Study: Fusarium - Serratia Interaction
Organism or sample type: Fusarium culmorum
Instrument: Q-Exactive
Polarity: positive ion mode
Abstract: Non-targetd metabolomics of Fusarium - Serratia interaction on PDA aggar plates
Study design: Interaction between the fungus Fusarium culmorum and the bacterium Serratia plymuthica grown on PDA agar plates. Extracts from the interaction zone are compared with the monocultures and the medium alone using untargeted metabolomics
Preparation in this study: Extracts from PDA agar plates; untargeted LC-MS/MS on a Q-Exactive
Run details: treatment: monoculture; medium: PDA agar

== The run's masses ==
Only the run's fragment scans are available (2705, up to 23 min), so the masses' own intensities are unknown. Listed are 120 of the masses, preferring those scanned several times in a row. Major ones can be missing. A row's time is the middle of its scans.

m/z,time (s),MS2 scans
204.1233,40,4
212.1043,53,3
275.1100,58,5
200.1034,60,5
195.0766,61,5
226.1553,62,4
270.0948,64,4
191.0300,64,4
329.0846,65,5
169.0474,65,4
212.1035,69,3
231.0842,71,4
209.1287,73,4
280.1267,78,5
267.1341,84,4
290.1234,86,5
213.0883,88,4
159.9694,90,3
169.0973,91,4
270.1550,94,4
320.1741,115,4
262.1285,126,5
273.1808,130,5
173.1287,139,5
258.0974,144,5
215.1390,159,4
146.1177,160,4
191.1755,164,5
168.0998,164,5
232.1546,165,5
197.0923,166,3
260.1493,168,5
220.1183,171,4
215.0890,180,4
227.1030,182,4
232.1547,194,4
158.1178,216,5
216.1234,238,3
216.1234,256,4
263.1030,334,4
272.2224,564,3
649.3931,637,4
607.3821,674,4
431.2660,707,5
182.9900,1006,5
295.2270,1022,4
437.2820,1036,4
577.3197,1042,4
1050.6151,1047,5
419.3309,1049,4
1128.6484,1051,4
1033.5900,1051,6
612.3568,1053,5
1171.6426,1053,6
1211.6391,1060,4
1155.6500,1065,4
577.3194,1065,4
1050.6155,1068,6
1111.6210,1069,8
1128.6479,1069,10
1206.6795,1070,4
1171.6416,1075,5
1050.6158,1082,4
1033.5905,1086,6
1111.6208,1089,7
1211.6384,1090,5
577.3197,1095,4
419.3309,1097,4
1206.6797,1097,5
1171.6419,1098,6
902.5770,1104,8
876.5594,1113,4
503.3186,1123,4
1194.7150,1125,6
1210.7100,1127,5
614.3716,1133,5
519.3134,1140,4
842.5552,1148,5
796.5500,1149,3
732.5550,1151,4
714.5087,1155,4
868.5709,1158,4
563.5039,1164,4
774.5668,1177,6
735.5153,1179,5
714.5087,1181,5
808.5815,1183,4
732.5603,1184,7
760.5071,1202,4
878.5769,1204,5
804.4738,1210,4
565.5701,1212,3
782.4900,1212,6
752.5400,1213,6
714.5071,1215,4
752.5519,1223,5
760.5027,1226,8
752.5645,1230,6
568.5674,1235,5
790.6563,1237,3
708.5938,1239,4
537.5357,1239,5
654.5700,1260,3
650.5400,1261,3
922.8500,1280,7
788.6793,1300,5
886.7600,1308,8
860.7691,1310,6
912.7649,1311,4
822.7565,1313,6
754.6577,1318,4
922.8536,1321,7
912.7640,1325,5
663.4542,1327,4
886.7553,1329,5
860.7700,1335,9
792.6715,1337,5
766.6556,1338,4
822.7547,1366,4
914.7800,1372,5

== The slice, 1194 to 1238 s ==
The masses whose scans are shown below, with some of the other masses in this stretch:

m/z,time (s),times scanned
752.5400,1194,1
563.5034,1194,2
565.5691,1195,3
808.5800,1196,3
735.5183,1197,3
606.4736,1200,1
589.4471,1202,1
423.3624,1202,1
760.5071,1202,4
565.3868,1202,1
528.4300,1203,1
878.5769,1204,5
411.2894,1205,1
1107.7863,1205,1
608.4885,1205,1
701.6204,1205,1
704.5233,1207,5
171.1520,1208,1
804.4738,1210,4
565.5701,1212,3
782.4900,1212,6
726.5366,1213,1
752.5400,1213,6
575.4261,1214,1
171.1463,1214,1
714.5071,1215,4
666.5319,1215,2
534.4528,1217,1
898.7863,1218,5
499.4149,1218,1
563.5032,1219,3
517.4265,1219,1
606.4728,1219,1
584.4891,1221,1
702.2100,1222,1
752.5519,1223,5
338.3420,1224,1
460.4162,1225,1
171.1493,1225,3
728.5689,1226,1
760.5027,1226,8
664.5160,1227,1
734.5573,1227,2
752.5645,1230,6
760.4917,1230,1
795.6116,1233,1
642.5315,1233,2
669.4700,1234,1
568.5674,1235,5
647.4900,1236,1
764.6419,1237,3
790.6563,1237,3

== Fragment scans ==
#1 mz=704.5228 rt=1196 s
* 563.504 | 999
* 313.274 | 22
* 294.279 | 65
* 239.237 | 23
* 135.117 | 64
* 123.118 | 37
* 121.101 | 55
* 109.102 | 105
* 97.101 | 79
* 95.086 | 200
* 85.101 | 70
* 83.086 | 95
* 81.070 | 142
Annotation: Lipid: PE 33:1 (C38H74NO8P, [M+H]+). Only the total of carbons and double bonds is known.
Peaks:
- m/z 81.070 C6H9+
- m/z 83.086 C6H11+
- m/z 85.101 C6H13+
- m/z 95.086 C7H11+
- m/z 97.101 C7H13+
- m/z 109.102 C8H13+
- m/z 121.101 C9H13+
- m/z 135.117 C10H15+
- m/z 294.279 C19H36NO+
- m/z 563.504 C36H67O4+

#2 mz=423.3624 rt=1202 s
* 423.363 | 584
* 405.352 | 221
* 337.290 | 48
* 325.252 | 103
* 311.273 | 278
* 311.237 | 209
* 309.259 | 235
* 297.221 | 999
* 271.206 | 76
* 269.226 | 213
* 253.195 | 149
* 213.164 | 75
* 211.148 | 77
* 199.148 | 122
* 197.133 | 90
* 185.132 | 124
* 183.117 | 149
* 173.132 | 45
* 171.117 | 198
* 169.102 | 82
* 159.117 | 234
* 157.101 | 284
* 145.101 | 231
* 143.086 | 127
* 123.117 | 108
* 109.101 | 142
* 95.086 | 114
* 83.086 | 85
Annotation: Composition C30H47O+; not identified further. Estimated probability 0.99.
Peaks:
- m/z 83.086 C6H11+
- m/z 95.086 C7H11+
- m/z 109.101 C8H13+
- m/z 123.117 C9H15+
- m/z 143.086 C11H11+
- m/z 145.101 C11H13+
- m/z 157.101 C12H13+
- m/z 159.117 C12H15+
- m/z 169.102 C13H13+
- m/z 171.117 C13H15+
- m/z 173.132 C13H17+
- m/z 183.117 C14H15+
- m/z 185.132 C14H17+
- m/z 197.133 C15H17+
- m/z 199.148 C15H19+
- m/z 211.148 C16H19+
- m/z 213.164 C16H21+
- m/z 253.195 C19H25+
- m/z 269.226 C20H29+
- m/z 271.206 C19H27O+
- m/z 297.221 C21H29O+
- m/z 309.259 C23H33+
- m/z 311.237 C22H31O+
- m/z 311.273 C23H35+
- m/z 325.252 C23H33O+ (loss of C7H14)
- m/z 337.290 C25H37+ (loss of C5H10O)
- m/z 405.352 C30H45+ (loss of H2O)
- m/z 423.363 C30H47O+ (precursor)

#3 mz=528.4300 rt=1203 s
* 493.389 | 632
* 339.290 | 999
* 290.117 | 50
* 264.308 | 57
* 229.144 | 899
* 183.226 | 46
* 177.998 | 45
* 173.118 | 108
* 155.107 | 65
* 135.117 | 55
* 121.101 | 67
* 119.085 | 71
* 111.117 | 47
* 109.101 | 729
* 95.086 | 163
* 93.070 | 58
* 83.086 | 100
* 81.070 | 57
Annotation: Likely formula C30H54O6 ([M+NH4]+, ion C30H58NO6+). Estimated probability 1.00. Class: Glycerolipids.
Peaks:
- m/z 81.070 C6H9+
- m/z 83.086 C6H11+
- m/z 93.070 C7H9+
- m/z 95.086 C7H11+
- m/z 109.101 C8H13+
- m/z 111.117 C8H15+
- m/z 119.085 C9H11+
- m/z 121.101 C9H13+
- m/z 135.117 C10H15+
- m/z 155.107 C9H15O2+
- m/z 173.118 C9H17O3+
- m/z 229.144 C12H21O4+
- m/z 339.290 C21H39O3+
- m/z 493.389 C30H53O5+ (loss of H2O + NH3)

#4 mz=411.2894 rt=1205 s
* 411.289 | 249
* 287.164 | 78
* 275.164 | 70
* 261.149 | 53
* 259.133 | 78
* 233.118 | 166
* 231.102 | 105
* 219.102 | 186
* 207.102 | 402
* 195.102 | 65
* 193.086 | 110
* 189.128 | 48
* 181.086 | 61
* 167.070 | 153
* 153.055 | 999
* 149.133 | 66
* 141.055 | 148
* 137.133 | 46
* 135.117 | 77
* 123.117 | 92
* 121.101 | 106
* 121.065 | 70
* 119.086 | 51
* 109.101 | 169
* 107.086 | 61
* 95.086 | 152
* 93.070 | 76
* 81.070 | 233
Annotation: Composition C27H39O3+; not identified further. Estimated probability 0.99.
Peaks:
- m/z 81.070 C6H9+
- m/z 93.070 C7H9+
- m/z 95.086 C7H11+
- m/z 107.086 C8H11+
- m/z 109.101 C8H13+
- m/z 119.086 C9H11+
- m/z 121.065 C8H9O+
- m/z 121.101 C9H13+
- m/z 123.117 C9H15+
- m/z 135.117 C10H15+
- m/z 137.133 C10H17+
- m/z 141.055 C7H9O3+
- m/z 149.133 C11H17+
- m/z 153.055 C8H9O3+
- m/z 167.070 C9H11O3+
- m/z 181.086 C10H13O3+
- m/z 189.128 C13H17O+
- m/z 193.086 C11H13O3+
- m/z 195.102 C11H15O3+
- m/z 207.102 C12H15O3+
- m/z 219.102 C13H15O3+
- m/z 231.102 C14H15O3+
- m/z 233.118 C14H17O3+
- m/z 259.133 C16H19O3+
- m/z 261.149 C16H21O3+
- m/z 275.164 C17H23O3+
- m/z 287.164 C18H23O3+
- m/z 411.289 C27H39O3+ (precursor)

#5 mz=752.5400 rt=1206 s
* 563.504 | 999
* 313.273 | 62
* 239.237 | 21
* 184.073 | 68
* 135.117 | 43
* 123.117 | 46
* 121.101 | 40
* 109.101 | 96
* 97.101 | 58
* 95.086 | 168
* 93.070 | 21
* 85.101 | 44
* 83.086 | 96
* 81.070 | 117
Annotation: Fragments are those of a phosphatidylglycerol (or its isomer BMP). Mass fits PG 33:1, C39H75O10P, as [M+NH4]+. Only the total of carbons and double bonds is known.
Peaks:
- m/z 81.070 C6H9+
- m/z 83.086 C6H11+
- m/z 85.101 C6H13+
- m/z 95.086 C7H11+
- m/z 97.101 C7H13+
- m/z 109.101 C8H13+
- m/z 123.117 C9H15+
- m/z 135.117 C10H15+
- m/z 313.273 C19H37O3+
- m/z 563.504 C36H67O4+

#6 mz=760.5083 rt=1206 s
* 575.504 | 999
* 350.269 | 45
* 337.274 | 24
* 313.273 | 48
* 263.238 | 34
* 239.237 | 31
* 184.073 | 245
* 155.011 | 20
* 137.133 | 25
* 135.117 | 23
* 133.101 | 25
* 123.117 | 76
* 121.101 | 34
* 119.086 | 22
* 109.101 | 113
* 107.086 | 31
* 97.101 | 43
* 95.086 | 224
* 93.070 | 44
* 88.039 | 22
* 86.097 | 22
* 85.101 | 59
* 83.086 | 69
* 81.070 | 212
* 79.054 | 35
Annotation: Likely formula C40H74NO10P ([M+H]+, ion C40H75NO10P+). Estimated probability 1.00. Class: Glycerophospholipids.
Peaks:
- m/z 81.070 C6H9+
- m/z 83.086 C6H11+
- m/z 85.101 C6H13+
- m/z 93.070 C7H9+
- m/z 95.086 C7H11+
- m/z 97.101 C7H13+
- m/z 109.101 C8H13+
- m/z 123.117 C9H15+
- m/z 184.073 C5H15NO4P+
- m/z 313.273 C19H37O3+
- m/z 350.269 C21H36NO3+
- m/z 575.504 C37H67O4+

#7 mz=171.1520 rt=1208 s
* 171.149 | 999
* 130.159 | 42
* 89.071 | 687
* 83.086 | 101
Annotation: Likely formula C9H18N2O ([M+H]+, ion C9H19N2O+). Estimated probability 0.84.
Peaks:
- m/z 83.086 C6H11+ (loss of C3H8N2O)
- m/z 89.071 C3H9N2O+ (loss of C6H10)
- m/z 171.149 C9H19N2O+ (precursor)

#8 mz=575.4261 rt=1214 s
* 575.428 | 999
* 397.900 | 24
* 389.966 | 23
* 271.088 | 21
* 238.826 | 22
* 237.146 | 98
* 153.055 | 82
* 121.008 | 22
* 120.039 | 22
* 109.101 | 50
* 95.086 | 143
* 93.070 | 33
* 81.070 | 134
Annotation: Low-mass fragments fit 109.101 C8H13+, 95.086 C7H11+, 93.070 C7H9+, 81.070 C6H9+. No formula scored well. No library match.

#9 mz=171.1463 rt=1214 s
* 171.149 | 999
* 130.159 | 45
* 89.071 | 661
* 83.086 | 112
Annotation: No formula scored well. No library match.

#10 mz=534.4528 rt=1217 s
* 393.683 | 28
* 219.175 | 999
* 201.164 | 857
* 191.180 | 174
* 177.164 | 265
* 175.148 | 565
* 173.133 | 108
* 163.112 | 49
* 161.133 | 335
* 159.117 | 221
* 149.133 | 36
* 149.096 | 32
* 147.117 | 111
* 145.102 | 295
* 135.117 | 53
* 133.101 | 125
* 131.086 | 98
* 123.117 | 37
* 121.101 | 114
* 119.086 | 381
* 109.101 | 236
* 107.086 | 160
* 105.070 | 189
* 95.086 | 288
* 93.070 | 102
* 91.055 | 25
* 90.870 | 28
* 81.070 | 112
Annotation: Composition C33H60NO4+; not identified further. Estimated probability 0.99.
Peaks:
- m/z 81.070 C6H9+
- m/z 93.070 C7H9+
- m/z 95.086 C7H11+
- m/z 105.070 C8H9+
- m/z 107.086 C8H11+
- m/z 109.101 C8H13+
- m/z 119.086 C9H11+
- m/z 121.101 C9H13+
- m/z 131.086 C10H11+
- m/z 133.101 C10H13+
- m/z 135.117 C10H15+
- m/z 145.102 C11H13+
- m/z 147.117 C11H15+
- m/z 159.117 C12H15+
- m/z 161.133 C12H17+
- m/z 163.112 C11H15O+
- m/z 173.133 C13H17+
- m/z 175.148 C13H19+
- m/z 177.164 C13H21+
- m/z 191.180 C14H23+
- m/z 201.164 C15H21+
- m/z 219.175 C15H23O+

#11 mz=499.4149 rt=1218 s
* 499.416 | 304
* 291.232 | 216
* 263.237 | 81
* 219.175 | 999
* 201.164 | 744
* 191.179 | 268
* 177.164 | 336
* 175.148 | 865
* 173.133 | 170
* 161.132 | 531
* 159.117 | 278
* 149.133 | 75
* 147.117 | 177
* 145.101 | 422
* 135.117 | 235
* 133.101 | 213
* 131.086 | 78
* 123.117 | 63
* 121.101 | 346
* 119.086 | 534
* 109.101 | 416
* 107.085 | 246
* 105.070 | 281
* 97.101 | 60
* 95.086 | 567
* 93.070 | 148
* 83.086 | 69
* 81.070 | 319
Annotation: Composition C33H55O3+; not identified further. Estimated probability 0.99.
Peaks:
- m/z 81.070 C6H9+
- m/z 83.086 C6H11+
- m/z 93.070 C7H9+
- m/z 95.086 C7H11+
- m/z 97.101 C7H13+
- m/z 105.070 C8H9+
- m/z 107.085 C8H11+
- m/z 109.101 C8H13+
- m/z 119.086 C9H11+
- m/z 121.101 C9H13+
- m/z 123.117 C9H15+
- m/z 131.086 C10H11+
- m/z 133.101 C10H13+
- m/z 135.117 C10H15+
- m/z 145.101 C11H13+
- m/z 147.117 C11H15+
- m/z 149.133 C11H17+
- m/z 159.117 C12H15+
- m/z 161.132 C12H17+
- m/z 173.133 C13H17+
- m/z 175.148 C13H19+
- m/z 177.164 C13H21+
- m/z 191.179 C14H23+
- m/z 201.164 C15H21+
- m/z 219.175 C15H23O+
- m/z 263.237 C18H31O+
- m/z 291.232 C19H31O2+
- m/z 499.416 C33H55O3+ (precursor)
Structure candidates for C33H54O3 [M+H]+, most likely first:
- 11% CCCCCC=CCC=CCCCCCCCC(=O)OCC1C(C)=CC(=O)C2C(C)(C)CCCC12C
- 89% other

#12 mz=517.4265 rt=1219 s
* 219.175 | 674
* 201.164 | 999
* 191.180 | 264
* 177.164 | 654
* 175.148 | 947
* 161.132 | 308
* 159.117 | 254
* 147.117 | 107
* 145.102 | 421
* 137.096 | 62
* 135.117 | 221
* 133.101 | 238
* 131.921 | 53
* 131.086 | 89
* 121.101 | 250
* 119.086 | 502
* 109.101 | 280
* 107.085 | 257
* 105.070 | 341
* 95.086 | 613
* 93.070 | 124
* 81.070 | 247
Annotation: Tentative composition C33H57O4+. Estimated probability 0.75.
Peaks:
- m/z 81.070 C6H9+
- m/z 93.070 C7H9+
- m/z 95.086 C7H11+
- m/z 105.070 C8H9+
- m/z 107.085 C8H11+
- m/z 109.101 C8H13+
- m/z 119.086 C9H11+
- m/z 121.101 C9H13+
- m/z 131.086 C10H11+
- m/z 133.101 C10H13+
- m/z 135.117 C10H15+
- m/z 137.096 C9H13O+
- m/z 145.102 C11H13+
- m/z 147.117 C11H15+
- m/z 159.117 C12H15+
- m/z 161.132 C12H17+
- m/z 175.148 C13H19+
- m/z 177.164 C13H21+
- m/z 191.180 C14H23+
- m/z 201.164 C15H21+
- m/z 219.175 C15H23O+

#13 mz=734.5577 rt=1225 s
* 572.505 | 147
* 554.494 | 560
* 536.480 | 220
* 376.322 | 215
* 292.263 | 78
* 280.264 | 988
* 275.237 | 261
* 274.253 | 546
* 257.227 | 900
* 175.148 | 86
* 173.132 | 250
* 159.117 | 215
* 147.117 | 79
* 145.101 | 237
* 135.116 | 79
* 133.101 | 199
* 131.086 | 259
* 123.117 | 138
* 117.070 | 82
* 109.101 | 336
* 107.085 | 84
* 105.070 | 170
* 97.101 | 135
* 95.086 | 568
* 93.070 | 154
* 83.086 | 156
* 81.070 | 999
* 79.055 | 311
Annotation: Likely the lipid HexCer 37:4;O3 (C43H77NO9, [M+H-H2O]+). Estimated probability 0.83.
Peaks:
- m/z 79.055 C6H7+
- m/z 81.070 C6H9+
- m/z 83.086 C6H11+
- m/z 93.070 C7H9+
- m/z 95.086 C7H11+
- m/z 97.101 C7H13+
- m/z 105.070 C8H9+
- m/z 107.085 C8H11+
- m/z 109.101 C8H13+
- m/z 117.070 C9H9+
- m/z 123.117 C9H15+
- m/z 131.086 C10H11+
- m/z 133.101 C10H13+
- m/z 135.116 C10H15+
- m/z 145.101 C11H13+
- m/z 147.117 C11H15+
- m/z 159.117 C12H15+
- m/z 173.132 C13H17+
- m/z 175.148 C13H19+
- m/z 257.227 C19H29+
- m/z 274.253 C19H32N+
- m/z 275.237 C19H31O+
- m/z 280.264 C18H34NO+
- m/z 292.263 C19H34NO+
- m/z 376.322 C24H42NO2+
- m/z 554.494 C37H64NO2+
- m/z 572.505 C37H66NO3+

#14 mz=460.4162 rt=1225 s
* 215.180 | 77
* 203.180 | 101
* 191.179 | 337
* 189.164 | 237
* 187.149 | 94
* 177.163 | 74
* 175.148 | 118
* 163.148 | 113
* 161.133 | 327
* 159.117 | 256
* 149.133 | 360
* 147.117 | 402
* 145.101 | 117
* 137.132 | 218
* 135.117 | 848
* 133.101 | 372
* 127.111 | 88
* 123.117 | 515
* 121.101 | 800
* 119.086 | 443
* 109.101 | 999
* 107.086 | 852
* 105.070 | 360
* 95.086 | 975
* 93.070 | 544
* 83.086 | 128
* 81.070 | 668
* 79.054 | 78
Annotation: Likely formula C30H50O2 ([M+NH4]+, ion C30H54NO2+). Estimated probability 0.95. Class: Prenol lipids.
Peaks:
- m/z 79.054 C6H7+
- m/z 81.070 C6H9+
- m/z 83.086 C6H11+
- m/z 93.070 C7H9+
- m/z 95.086 C7H11+
- m/z 105.070 C8H9+
- m/z 107.086 C8H11+
- m/z 109.101 C8H13+
- m/z 119.086 C9H11+
- m/z 121.101 C9H13+
- m/z 123.117 C9H15+
- m/z 127.111 C8H15O+
- m/z 133.101 C10H13+
- m/z 135.117 C10H15+
- m/z 137.132 C10H17+
- m/z 145.101 C11H13+
- m/z 147.117 C11H15+
- m/z 149.133 C11H17+
- m/z 159.117 C12H15+
- m/z 161.133 C12H17+
- m/z 163.148 C12H19+
- m/z 175.148 C13H19+
- m/z 177.163 C13H21+
- m/z 187.149 C14H19+
- m/z 189.164 C14H21+
- m/z 191.179 C14H23+
- m/z 203.180 C15H23+
- m/z 215.180 C16H23+
Structure candidates for C30H50O2 [M+NH4]+, most likely first:
- 20% diepoxysqualene, CC(=CCCC=C(C)CCC=C(C)CCC1OC1(C)C)CCC=C(C)CCC1OC1(C)C
- 3% CC(=CCCC=C(C)CCC1OC1(C)C)CCC=C(C)CCC=C(C)CCC1OC1(C)C
- 77% other

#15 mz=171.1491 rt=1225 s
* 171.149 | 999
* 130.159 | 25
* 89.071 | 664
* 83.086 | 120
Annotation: Likely formula C9H18N2O ([M+H]+, ion C9H19N2O+). Estimated probability 0.92.
Peaks:
- m/z 83.086 C6H11+ (loss of C3H8N2O)
- m/z 89.071 C3H9N2O+ (loss of C6H10)
- m/z 171.149 C9H19N2O+ (precursor)

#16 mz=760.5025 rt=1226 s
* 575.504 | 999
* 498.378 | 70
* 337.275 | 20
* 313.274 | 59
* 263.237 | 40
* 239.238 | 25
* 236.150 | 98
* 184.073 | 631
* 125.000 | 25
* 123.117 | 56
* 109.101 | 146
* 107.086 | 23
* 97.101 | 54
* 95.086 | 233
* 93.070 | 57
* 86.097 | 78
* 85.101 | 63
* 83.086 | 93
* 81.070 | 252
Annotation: Low-mass fragments fit 123.117 C9H15+, 109.101 C8H13+, 97.101 C7H13+, 95.086 C7H11+, 93.070 C7H9+, 86.097 C5H12N+, 85.101 C6H13+, 83.086 C6H11+, 81.070 C6H9+. No formula scored well. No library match.

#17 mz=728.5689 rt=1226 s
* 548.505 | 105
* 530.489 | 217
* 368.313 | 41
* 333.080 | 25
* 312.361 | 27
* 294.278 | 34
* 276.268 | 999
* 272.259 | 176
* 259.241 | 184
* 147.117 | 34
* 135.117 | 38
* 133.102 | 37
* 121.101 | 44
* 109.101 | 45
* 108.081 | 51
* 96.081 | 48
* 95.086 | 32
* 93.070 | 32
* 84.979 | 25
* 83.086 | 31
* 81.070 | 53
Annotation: Lipid HexCer 35:2;O3 (C41H77NO9, [M+H]+); chains and positions are not fixed. Estimated probability 0.91.
Peaks:
- m/z 81.070 C6H9+
- m/z 96.081 C6H10N+
- m/z 108.081 C7H10N+
- m/z 109.101 C8H13+
- m/z 121.101 C9H13+
- m/z 259.241 C19H31+
- m/z 272.259 C16H34NO2+
- m/z 276.268 C19H34N+
- m/z 548.505 C35H66NO3+

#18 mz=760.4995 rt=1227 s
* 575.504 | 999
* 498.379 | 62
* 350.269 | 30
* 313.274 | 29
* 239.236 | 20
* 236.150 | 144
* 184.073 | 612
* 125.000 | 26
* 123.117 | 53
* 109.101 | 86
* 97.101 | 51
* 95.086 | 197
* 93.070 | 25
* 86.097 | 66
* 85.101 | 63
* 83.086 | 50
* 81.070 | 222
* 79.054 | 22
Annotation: Low-mass fragments fit 123.117 C9H15+, 109.101 C8H13+, 97.101 C7H13+, 95.086 C7H11+, 86.097 C5H12N+, 85.101 C6H13+, 83.086 C6H11+, 81.070 C6H9+. No formula scored well. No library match.

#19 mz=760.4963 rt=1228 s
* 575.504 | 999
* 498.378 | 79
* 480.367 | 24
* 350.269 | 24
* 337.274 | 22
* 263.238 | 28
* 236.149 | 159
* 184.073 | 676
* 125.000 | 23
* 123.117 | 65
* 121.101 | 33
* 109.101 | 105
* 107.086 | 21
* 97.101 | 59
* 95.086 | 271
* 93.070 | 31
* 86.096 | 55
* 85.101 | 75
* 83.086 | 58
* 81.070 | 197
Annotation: Level 4: C43H71NO8P+.
Peaks:
- m/z 81.070 C6H9+
- m/z 83.086 C6H11+
- m/z 85.101 C6H13+
- m/z 86.096 C5H12N+
- m/z 95.086 C7H11+
- m/z 97.101 C7H13+
- m/z 109.101 C8H13+
- m/z 123.117 C9H15+
- m/z 184.073 C5H15NO4P+
- m/z 236.149 C10H22NO5+
- m/z 575.504 C37H67O4+

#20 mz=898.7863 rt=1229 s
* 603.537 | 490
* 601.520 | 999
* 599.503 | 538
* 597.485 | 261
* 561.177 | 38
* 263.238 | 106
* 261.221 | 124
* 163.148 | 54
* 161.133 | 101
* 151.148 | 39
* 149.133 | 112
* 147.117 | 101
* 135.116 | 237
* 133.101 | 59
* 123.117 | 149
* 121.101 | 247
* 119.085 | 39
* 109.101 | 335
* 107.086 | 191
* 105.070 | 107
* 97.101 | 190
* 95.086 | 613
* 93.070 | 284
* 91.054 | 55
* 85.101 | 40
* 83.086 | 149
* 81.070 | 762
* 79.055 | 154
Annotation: [M+NH4]+ of TG 54:5, C57H100O6 (rule-based lipid annotation).
Peaks:
- m/z 79.055 C6H7+
- m/z 81.070 C6H9+
- m/z 83.086 C6H11+
- m/z 85.101 C6H13+
- m/z 91.054 C7H7+
- m/z 93.070 C7H9+
- m/z 95.086 C7H11+
- m/z 97.101 C7H13+
- m/z 105.070 C8H9+
- m/z 107.086 C8H11+
- m/z 109.101 C8H13+
- m/z 121.101 C9H13+
- m/z 123.117 C9H15+
- m/z 133.101 C10H13+
- m/z 135.116 C10H15+
- m/z 147.117 C11H15+
- m/z 149.133 C11H17+
- m/z 161.133 C12H17+
- m/z 163.148 C12H19+
- m/z 261.221 C18H29O+
- m/z 263.238 C18H31O+
- m/z 597.485 C39H65O4+
- m/z 599.503 C39H67O4+
- m/z 601.520 C39H69O4+
- m/z 603.537 C39H71O4+

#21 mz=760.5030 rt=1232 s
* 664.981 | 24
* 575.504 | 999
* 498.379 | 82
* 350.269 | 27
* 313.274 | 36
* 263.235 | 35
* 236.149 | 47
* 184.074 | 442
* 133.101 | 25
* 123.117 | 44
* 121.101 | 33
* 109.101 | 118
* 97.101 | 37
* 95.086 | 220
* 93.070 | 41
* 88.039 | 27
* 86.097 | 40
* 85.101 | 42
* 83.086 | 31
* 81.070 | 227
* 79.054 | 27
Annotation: Low-mass fragments fit 109.101 C8H13+, 95.086 C7H11+, 81.070 C6H9+. No formula scored well. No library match.

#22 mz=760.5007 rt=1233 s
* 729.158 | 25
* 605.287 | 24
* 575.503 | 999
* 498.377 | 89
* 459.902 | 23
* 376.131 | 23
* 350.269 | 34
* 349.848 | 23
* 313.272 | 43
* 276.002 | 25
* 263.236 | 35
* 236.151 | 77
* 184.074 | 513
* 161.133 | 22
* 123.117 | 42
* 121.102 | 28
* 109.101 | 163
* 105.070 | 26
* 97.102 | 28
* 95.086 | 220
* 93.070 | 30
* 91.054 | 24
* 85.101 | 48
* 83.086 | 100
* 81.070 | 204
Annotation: Low-mass fragments fit 109.101 C8H13+, 95.086 C7H11+, 83.086 C6H11+, 81.070 C6H9+. No formula scored well. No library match.

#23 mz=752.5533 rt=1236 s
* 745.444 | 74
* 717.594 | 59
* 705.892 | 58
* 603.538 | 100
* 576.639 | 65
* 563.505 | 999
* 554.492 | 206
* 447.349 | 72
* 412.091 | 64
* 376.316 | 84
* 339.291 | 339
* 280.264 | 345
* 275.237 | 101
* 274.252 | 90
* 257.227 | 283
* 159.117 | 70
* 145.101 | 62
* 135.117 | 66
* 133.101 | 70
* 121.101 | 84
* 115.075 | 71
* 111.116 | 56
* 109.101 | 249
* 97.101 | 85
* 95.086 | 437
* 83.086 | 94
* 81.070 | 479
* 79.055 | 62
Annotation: Low-mass fragments fit 159.117 C12H15+, 145.101 C11H13+, 135.117 C10H15+, 133.101 C10H13+, 121.101 C9H13+, 115.075 C6H11O2+, 111.116 C8H15+, 109.101 C8H13+, 97.101 C7H13+, 95.086 C7H11+, 83.086 C6H11+, 81.070 C6H9+, 79.055 C6H7+. No formula scored well. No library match.

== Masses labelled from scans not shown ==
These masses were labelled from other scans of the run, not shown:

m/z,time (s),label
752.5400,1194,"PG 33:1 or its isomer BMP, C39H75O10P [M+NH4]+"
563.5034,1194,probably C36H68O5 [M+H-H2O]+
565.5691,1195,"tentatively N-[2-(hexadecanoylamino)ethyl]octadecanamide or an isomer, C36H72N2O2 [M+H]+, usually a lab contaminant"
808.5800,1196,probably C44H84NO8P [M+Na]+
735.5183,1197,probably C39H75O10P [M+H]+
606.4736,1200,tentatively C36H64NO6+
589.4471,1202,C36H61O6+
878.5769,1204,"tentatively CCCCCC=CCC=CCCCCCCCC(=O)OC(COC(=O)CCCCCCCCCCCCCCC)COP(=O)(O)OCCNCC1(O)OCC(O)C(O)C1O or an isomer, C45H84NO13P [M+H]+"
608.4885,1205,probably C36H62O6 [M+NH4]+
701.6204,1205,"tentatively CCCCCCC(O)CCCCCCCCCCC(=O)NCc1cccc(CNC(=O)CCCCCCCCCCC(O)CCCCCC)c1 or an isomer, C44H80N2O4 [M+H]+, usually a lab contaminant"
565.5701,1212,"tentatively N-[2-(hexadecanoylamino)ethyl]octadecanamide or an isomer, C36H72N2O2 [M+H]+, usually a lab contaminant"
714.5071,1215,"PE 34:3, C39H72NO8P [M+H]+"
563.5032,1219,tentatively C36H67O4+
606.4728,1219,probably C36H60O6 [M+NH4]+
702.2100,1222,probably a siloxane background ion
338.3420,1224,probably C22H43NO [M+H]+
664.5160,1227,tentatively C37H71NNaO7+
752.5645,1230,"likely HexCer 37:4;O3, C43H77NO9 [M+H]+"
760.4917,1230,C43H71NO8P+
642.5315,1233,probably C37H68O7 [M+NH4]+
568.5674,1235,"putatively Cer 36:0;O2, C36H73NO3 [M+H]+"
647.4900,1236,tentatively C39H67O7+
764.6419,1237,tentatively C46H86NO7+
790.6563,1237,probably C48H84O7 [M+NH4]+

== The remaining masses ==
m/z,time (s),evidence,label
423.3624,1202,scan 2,C30H47O+
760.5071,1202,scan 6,probably C40H74NO10P [M+H]+
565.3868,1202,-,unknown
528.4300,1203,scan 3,probably C30H54O6 [M+NH4]+
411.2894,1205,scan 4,C27H39O3+
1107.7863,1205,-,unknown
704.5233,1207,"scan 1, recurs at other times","PE 33:1, C38H74NO8P [M+H]+ (perhaps background, or a peak's tail)"
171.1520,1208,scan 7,probably C9H18N2O [M+H]+
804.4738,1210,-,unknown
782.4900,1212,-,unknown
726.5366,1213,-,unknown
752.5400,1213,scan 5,"PG 33:1 or its isomer BMP, C39H75O10P [M+NH4]+"
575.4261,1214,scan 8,unknown
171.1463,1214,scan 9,unknown
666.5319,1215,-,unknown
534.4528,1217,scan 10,C33H60NO4+
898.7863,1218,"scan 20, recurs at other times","TG 54:5, C57H100O6 [M+NH4]+ (perhaps background, or a peak's tail)"
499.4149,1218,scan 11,C33H55O3+
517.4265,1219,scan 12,tentatively C33H57O4+
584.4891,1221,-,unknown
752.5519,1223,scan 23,unknown
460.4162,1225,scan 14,probably C30H50O2 [M+NH4]+
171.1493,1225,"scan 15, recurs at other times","probably C9H18N2O [M+H]+ (perhaps background, or a peak's tail)"
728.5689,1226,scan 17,"HexCer 35:2;O3, C41H77NO9 [M+H]+"
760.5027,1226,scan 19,C43H71NO8P+
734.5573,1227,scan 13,"likely HexCer 37:4;O3, C43H77NO9 [M+H-H2O]+"
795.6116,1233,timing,probably [M+Na]+ of the molecule that gives 790.6563 (C48H84O7)
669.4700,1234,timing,probably [M+2Na-H]+ of the molecule that gives 642.5315 (C37H68O7)

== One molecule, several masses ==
- At 1233 s, 2 masses probably come from one molecule, C37H68O7: 642.5315 [M+NH4]+ and 669.4700 [M+2Na-H]+.
- At 1237 s, 2 masses probably come from one molecule, C48H84O7: 790.6563 [M+NH4]+ and 795.6116 [M+Na]+.